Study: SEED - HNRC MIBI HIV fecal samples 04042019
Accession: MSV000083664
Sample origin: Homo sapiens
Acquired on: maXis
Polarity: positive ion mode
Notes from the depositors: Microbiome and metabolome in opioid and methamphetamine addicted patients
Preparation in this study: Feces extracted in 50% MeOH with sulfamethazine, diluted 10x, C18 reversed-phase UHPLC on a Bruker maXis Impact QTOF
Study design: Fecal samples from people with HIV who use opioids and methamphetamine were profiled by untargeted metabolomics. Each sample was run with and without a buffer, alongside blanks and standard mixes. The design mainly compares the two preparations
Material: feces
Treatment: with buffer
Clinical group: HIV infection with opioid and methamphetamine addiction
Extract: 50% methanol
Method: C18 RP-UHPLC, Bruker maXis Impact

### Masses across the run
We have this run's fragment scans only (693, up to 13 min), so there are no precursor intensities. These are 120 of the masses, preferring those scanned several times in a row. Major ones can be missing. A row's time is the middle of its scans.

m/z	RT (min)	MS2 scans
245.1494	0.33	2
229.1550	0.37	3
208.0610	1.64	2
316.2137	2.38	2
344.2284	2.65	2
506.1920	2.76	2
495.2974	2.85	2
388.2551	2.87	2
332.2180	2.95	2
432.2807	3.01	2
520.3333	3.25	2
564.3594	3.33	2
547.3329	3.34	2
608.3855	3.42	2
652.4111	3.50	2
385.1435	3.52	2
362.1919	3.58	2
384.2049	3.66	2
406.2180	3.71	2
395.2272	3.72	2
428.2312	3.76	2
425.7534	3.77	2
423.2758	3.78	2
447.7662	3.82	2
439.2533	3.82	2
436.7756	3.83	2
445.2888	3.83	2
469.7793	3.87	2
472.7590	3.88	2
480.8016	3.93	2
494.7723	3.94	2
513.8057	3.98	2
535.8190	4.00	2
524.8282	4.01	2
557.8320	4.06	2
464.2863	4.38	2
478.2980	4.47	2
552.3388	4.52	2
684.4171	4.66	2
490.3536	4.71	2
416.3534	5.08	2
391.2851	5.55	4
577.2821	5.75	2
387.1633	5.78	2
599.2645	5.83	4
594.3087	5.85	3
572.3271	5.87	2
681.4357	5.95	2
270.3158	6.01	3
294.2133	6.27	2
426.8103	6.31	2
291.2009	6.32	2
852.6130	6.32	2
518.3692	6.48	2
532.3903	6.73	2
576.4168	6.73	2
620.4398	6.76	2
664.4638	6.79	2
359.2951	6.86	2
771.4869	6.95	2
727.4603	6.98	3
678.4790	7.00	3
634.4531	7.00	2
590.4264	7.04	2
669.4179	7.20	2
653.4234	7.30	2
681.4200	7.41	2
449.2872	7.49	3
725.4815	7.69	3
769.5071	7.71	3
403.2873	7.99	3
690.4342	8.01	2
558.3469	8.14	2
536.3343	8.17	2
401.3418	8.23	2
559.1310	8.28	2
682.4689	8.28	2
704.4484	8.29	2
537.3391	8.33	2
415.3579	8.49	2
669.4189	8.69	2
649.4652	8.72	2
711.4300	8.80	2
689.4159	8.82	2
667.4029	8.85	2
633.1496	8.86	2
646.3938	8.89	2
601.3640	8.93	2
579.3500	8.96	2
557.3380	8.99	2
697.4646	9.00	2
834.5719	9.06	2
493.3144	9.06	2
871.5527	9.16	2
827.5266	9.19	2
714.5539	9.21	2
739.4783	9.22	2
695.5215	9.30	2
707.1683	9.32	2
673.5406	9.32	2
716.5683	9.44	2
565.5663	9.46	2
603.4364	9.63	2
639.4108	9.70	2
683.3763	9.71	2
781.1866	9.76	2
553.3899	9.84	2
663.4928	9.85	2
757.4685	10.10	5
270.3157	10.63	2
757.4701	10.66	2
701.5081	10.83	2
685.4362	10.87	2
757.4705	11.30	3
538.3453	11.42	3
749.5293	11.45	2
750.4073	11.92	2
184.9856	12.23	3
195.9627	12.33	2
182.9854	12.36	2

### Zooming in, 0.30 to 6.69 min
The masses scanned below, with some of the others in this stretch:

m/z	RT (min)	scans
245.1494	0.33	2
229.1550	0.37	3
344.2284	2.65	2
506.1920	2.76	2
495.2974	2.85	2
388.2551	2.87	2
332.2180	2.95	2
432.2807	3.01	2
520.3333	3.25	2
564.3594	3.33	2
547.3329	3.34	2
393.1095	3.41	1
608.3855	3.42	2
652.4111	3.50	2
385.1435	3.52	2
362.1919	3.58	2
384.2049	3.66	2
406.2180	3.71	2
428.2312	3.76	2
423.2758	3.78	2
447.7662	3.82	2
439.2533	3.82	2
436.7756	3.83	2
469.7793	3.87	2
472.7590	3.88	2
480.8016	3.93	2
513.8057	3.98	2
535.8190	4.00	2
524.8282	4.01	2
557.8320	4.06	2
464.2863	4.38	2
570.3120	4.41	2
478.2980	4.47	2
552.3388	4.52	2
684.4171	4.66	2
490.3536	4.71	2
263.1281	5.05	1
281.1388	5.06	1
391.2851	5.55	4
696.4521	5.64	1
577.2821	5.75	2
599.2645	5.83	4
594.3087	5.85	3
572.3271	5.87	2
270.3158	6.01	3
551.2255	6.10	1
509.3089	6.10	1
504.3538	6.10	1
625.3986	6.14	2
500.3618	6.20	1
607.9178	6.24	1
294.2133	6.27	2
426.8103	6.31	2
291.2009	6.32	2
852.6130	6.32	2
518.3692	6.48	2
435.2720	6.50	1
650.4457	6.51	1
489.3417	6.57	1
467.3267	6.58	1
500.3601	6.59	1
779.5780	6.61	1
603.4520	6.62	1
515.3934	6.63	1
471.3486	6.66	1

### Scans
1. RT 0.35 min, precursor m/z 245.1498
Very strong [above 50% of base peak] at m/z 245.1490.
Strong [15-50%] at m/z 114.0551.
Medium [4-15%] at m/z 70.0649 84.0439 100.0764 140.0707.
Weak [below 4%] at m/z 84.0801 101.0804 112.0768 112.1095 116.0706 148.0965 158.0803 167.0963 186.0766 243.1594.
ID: Ion C11H21N2O4+, likely [M]+ of C11H21N2O4; structure open. Confidence 0.91. Class: Carboxylic acids and derivatives.
Chance of each structure for C11H21N2O4 [M]+:
  C[N+](C)(C)C(CO)C(=O)N1CCCC1C(=O)O (in silico) 18%
  none of these 82%
Peaks:
  70.0649 C4H8N+
  84.0439 C4H6NO+
  84.0801 C5H10N+
  100.0764 C5H10NO+
  114.0551 C5H8NO2+
  116.0706 C5H10NO2+
  140.0707 C7H10NO2+
  148.0965 C6H14NO3+ loss of C5H7NO
  158.0803 C7H12NO3+ loss of C4H9NO
  186.0766 C8H12NO4+ loss of C3H9N
  245.1490 C11H21N2O4+ precursor

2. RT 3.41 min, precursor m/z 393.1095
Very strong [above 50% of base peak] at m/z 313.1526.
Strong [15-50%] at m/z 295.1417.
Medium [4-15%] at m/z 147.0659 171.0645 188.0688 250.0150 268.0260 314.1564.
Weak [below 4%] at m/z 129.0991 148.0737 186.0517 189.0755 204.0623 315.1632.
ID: Ion C16H22N2NaO6S+, likely [M+Na]+ of C16H22N2O6S; structure open. Confidence 0.92.
Peaks:
  147.0659 C6H11O4+
  171.0645 C8H11O4+
  188.0688 C9H11NNaO2+
  250.0150 C9H9NNaO4S+
  268.0260 C9H11NNaO5S+
  295.1417 C16H20N2NaO2+ loss of H2O4S
  313.1526 C16H22N2NaO3+ loss of SO3

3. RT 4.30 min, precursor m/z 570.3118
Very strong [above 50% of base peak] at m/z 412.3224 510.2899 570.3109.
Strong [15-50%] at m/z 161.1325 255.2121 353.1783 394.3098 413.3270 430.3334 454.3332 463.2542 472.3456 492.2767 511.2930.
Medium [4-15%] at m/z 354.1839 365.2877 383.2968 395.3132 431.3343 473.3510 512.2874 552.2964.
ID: Ion C29H48NO8S+, likely [M+H]+ of C29H47NO8S; structure open. Confidence 0.93. Class: Steroids and steroid derivatives.
Peaks:
  161.1325 C12H17+
  353.1783 C19H29O4S+
  365.2877 C23H41OS+
  383.2968 C23H43O2S+
  394.3098 C27H40NO+
  412.3224 C27H42NO2+
  454.3332 C26H48NO3S+
  492.2767 C27H42NO5S+ loss of C2H6O3
  510.2899 C27H44NO6S+ loss of C2H4O2
  570.3109 C29H48NO8S+ precursor

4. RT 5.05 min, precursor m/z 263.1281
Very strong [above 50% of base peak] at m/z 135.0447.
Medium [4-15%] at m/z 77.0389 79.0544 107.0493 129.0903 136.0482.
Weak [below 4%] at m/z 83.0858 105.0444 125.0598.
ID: The ion is C15H19O4+. Confidence 0.99.
Peaks:
  77.0389 C6H5+
  79.0544 C6H7+
  107.0493 C7H7O+
  129.0903 C7H13O2+
  135.0447 C8H7O2+

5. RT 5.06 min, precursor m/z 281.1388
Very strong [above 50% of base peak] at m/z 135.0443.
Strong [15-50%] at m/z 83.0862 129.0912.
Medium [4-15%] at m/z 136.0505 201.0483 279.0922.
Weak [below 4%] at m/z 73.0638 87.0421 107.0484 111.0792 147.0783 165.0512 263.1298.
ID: Ion C15H21O5+, likely [M+H]+ of C15H20O5; structure open. Confidence 0.99. Class: Benzene and substituted derivatives.
Chance of each structure for C15H20O5 [M+H]+:
  3-(4-carboxy-4-methylpentoxy)-4-methylbenzoic acid, Cc1ccc(C(=O)O)cc1OCCCC(C)(C)C(=O)O 13%
  none of these 87%
Peaks:
  83.0862 C6H11+
  129.0912 C7H13O2+
  135.0443 C8H7O2+

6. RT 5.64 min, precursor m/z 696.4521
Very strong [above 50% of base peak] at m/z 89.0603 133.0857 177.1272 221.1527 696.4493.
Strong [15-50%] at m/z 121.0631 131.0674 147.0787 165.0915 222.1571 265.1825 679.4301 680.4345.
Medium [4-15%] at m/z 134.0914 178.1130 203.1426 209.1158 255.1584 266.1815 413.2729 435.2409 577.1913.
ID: The ion is C34H66NO13+. Confidence 0.97. Class: Benzene and substituted derivatives.
Peaks:
  89.0603 C4H9O2+
  165.0915 C10H13O2+
  177.1272 C12H17O+
  203.1426 C14H19O+
  221.1527 C14H21O2+
  255.1584 C14H23O4+
  265.1825 C19H23N+•
  413.2729 C19H41O9+
  696.4493 C34H66NO13+ precursor

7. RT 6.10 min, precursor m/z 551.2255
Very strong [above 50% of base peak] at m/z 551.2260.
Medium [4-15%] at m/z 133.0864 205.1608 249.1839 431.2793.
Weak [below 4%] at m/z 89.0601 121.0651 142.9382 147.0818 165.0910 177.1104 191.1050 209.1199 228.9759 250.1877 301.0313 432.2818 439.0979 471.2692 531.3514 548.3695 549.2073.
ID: Neutral losses: SO3 to 471.2692. Small ions: 121.0651 C8H9O+, 89.0601 C4H9O2+. Often a marker: 89.0601 (polyethylene glycol unit); isomers are possible. No formula scored well. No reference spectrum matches.

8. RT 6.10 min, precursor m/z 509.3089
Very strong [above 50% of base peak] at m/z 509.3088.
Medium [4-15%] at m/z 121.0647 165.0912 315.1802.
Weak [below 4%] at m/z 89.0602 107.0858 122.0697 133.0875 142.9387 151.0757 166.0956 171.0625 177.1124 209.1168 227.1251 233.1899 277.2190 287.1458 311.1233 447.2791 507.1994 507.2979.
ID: Ion C26H46NaO8+, likely [M+Na]+ of C26H46O8; structure open. This ion alone may not settle the call. Confidence 0.82.
Peaks:
  89.0602 C4H9O2+
  107.0858 C8H11+
  121.0647 C8H9O+
  151.0757 C9H11O2+
  165.0912 C10H13O2+
  171.0625 C6H12NaO4+
  177.1124 C8H17O4+
  209.1168 C12H17O3+
  227.1251 C10H20NaO4+
  233.1899 C16H25O+
  287.1458 C12H24NaO6+
  315.1802 C16H27O6+
  509.3088 C26H46NaO8+ precursor

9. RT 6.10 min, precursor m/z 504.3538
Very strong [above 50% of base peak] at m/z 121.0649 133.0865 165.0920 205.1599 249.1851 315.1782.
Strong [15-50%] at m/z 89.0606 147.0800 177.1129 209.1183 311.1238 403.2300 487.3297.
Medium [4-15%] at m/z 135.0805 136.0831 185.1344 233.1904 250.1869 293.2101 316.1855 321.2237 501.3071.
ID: Appears at about the same time as scan 8, and together they fit one molecule, C26H46O8, as [M+Na]+ there and [M+NH4]+ here. Going by this scan only: Small ions: 135.0805 C9H11O+, 121.0649 C8H9O+. No formula scored well. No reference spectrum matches.

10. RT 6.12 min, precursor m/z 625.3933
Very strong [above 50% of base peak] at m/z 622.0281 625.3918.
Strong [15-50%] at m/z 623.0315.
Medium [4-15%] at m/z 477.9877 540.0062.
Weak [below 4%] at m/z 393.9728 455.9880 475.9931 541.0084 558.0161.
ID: Best ion formula, uncertain: C32H58NaO10+. This ion alone may not settle the call. Some main peaks are unassigned, so the spectrum may be mixed.

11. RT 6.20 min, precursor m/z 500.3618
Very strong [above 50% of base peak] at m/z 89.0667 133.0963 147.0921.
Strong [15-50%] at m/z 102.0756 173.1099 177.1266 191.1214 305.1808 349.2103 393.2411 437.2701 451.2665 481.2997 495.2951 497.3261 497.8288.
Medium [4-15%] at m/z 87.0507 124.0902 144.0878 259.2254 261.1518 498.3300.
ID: Small ions: 147.0921 C9H11N2+. No formula scored well. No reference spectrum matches.

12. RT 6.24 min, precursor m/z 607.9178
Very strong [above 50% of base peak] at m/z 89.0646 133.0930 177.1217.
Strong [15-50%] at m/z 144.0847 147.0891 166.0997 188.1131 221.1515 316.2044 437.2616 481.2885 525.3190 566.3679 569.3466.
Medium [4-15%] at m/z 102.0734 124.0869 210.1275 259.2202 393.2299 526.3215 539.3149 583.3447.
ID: Small ions: 124.0869 C6H10N3+. No formula scored well. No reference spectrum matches.

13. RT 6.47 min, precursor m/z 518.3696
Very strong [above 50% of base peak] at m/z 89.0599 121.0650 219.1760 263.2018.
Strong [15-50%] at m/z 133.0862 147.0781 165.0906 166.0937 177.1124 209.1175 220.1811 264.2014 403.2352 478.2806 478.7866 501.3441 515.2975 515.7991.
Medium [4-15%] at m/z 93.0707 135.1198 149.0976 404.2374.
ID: Ion C27H52NO8+, likely [M+NH4]+ of C27H48O8; structure open.

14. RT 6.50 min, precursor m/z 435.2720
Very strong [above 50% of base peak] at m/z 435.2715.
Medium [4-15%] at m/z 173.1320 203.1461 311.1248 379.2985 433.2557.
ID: Best ion formula, uncertain: C23H40NaO6+. This ion alone may not settle the call.

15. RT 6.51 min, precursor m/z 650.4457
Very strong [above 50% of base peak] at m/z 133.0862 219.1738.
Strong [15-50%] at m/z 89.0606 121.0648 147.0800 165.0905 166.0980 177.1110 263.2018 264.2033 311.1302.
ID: Tentatively CCCCCCCCOc1ccc(COCCOCCOCCOCCOCCOCCOCCOCCOCCO)cc1 or a related isomer (C33H60O11, [M+NH4]+). Confidence 0.51.
Peaks:
  89.0606 C4H9O2+
  121.0648 C8H9O+
  147.0800 C10H11O+
  165.0905 C10H13O2+
  166.0980 C10H14O2+•
  219.1738 C15H23O+

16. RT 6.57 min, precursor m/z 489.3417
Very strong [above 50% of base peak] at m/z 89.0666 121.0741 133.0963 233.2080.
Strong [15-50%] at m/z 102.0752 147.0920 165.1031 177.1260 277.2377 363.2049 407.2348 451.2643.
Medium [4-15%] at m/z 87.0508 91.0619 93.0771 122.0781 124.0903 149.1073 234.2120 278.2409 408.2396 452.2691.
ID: Small ions: 149.1073 C9H13N2+, 147.0920 C9H11N2+. No formula scored well. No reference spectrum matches.

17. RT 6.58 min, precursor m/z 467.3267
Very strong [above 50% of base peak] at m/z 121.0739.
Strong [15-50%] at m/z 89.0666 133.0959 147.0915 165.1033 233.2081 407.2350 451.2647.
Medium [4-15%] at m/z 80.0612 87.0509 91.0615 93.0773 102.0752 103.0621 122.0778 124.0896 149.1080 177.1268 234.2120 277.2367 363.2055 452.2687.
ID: Small ions: 149.1080 C9H13N2+, 147.0915 C9H11N2+. No formula scored well. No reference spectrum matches.

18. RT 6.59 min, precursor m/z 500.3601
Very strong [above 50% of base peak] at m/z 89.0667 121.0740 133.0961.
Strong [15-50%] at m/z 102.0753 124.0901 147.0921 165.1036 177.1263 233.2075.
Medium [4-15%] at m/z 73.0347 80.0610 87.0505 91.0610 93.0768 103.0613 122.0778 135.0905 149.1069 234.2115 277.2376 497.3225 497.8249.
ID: Small ions: 149.1069 C9H13N2+, 147.0921 C9H11N2+. No formula scored well. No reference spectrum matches.

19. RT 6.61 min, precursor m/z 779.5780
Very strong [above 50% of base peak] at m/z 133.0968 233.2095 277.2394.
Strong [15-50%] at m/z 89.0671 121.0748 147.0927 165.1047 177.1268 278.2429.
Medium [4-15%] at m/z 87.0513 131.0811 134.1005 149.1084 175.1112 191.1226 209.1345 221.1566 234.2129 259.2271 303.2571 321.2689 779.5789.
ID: Small ions: 131.0811 C5H11N2O2+. No formula scored well. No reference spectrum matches.

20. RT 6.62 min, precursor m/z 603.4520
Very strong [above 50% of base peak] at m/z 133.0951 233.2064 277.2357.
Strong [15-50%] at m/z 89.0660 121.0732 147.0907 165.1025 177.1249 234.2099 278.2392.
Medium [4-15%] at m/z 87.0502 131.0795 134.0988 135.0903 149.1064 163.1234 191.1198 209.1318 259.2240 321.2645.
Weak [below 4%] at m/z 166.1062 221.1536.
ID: Small ions: 165.1025 C9H13N2O+, 163.1234 C10H15N2+. No formula scored well. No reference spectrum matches.

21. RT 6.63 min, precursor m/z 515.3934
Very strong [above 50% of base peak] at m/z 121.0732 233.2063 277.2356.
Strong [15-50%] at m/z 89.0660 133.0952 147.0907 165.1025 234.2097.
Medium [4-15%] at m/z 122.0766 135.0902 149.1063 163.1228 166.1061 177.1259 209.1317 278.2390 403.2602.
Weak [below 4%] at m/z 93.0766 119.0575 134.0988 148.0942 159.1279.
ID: Small ions: 165.1025 C9H13N2O+, 163.1228 C10H15N2+. No formula scored well. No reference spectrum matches.

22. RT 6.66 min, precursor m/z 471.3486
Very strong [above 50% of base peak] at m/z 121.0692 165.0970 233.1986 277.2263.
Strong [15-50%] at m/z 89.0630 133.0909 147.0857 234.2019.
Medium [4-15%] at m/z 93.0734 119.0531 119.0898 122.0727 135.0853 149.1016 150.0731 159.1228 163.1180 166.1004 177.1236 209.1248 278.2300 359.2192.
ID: Best ion formula, uncertain: C30H47O4+. This spectrum alone may not be enough to confirm it. Some main peaks are unassigned, so the spectrum may be mixed.

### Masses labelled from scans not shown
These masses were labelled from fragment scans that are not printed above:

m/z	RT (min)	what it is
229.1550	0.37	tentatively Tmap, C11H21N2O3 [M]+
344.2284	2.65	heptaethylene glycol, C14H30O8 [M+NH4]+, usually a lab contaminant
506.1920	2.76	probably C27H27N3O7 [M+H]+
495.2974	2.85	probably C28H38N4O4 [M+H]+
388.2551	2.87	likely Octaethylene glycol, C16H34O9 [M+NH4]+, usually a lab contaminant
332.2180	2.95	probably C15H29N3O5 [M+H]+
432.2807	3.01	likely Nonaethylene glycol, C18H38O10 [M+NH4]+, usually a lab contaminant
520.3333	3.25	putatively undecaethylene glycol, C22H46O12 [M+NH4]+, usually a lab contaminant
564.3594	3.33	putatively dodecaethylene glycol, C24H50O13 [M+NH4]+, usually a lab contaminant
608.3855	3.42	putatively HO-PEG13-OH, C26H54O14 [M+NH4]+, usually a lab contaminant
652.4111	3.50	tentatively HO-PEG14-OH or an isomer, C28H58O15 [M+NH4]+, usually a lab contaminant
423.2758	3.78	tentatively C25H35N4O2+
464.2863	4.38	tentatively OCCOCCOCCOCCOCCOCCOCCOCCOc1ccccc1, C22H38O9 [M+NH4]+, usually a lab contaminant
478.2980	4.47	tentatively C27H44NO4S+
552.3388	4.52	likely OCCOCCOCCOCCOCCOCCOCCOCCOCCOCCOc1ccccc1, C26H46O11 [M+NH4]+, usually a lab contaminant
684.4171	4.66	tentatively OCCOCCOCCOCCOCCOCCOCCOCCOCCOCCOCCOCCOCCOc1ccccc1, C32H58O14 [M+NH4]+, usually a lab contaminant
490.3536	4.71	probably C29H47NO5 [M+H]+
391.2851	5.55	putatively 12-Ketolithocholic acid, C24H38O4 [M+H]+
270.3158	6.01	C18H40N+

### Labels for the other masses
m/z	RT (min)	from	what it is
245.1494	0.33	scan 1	probably C11H21N2O4 [M]+
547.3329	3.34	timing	probably [M+H]+ of the molecule that gives 564.3594 (putatively dodecaethylene glycol), usually a lab contaminant
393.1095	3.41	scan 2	probably C16H22N2O6S [M+Na]+
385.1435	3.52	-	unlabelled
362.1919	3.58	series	likely an ethoxylated polymer, one of a series with steps of C2H4O
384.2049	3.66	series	likely an ethoxylated polymer, one of a series with steps of C2H4O
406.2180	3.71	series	likely an ethoxylated polymer, one of a series with steps of C2H4O
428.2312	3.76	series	likely an ethoxylated polymer, one of a series with steps of C2H4O
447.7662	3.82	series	likely an ethoxylated polymer, one of a series with steps of C2H4O
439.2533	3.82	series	likely an ethoxylated polymer, one of a series with steps of C2H4O
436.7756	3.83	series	likely an ethoxylated polymer, one of a series with steps of C2H4O
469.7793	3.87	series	likely an ethoxylated polymer, one of a series with steps of C2H4O
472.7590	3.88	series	likely an ethoxylated polymer, one of a series with steps of C2H4O
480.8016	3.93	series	likely an ethoxylated polymer, one of a series with steps of C2H4O
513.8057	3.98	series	likely an ethoxylated polymer, one of a series with steps of C2H4O
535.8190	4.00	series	likely an ethoxylated polymer, one of a series with steps of C2H4O
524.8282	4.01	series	likely an ethoxylated polymer, one of a series with steps of C2H4O
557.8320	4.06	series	likely an ethoxylated polymer, one of a series with steps of C2H4O
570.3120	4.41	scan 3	probably C29H47NO8S [M+H]+
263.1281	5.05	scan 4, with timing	probably [M+H-H2O]+ of the molecule that gives 281.1388 (C15H20O5)
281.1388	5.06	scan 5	probably C15H20O5 [M+H]+
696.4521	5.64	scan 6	C34H66NO13+, in a PEG-type series, so probably a contaminant
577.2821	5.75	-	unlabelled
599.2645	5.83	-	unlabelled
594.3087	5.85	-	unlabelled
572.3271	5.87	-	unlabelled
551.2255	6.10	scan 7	unlabelled
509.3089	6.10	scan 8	probably C26H46O8 [M+Na]+
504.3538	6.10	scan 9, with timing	probably [M+NH4]+ of the molecule that gives 509.3089 (C26H46O8)
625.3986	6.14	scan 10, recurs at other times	tentatively C32H58NaO10+ (the spectrum may be mixed) (perhaps background, or a peak's tail)
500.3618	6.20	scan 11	unlabelled
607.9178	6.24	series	likely an ethoxylated polymer, one of a series with steps of C2H4O
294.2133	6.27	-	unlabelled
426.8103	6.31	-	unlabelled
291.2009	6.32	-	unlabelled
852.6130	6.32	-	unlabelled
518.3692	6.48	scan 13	probably C27H48O8 [M+NH4]+
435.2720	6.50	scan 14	tentatively C23H40NaO6+
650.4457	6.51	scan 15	tentatively CCCCCCCCOc1ccc(COCCOCCOCCOCCOCCOCCOCCOCCOCCO)cc1 or an isomer, C33H60O11 [M+NH4]+, usually a lab contaminant
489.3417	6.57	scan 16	unlabelled
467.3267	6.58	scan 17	unlabelled
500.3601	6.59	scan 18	unlabelled
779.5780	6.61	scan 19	unlabelled
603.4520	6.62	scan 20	unlabelled
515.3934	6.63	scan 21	unlabelled
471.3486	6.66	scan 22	tentatively C30H47O4+ (the spectrum may be mixed)

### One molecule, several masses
- At 3.33 min, 2 masses probably come from one molecule, putatively dodecaethylene glycol (C24H50O13), usually a lab contaminant: 564.3594 [M+NH4]+ and 547.3329 [M+H]+.
- At 5.06 min, 2 masses probably come from one molecule, C15H20O5: 281.1388 [M+H]+ and 263.1281 [M+H-H2O]+.
- At 6.10 min, 2 masses probably come from one molecule, C26H46O8: 509.3089 [M+Na]+ and 504.3538 [M+NH4]+.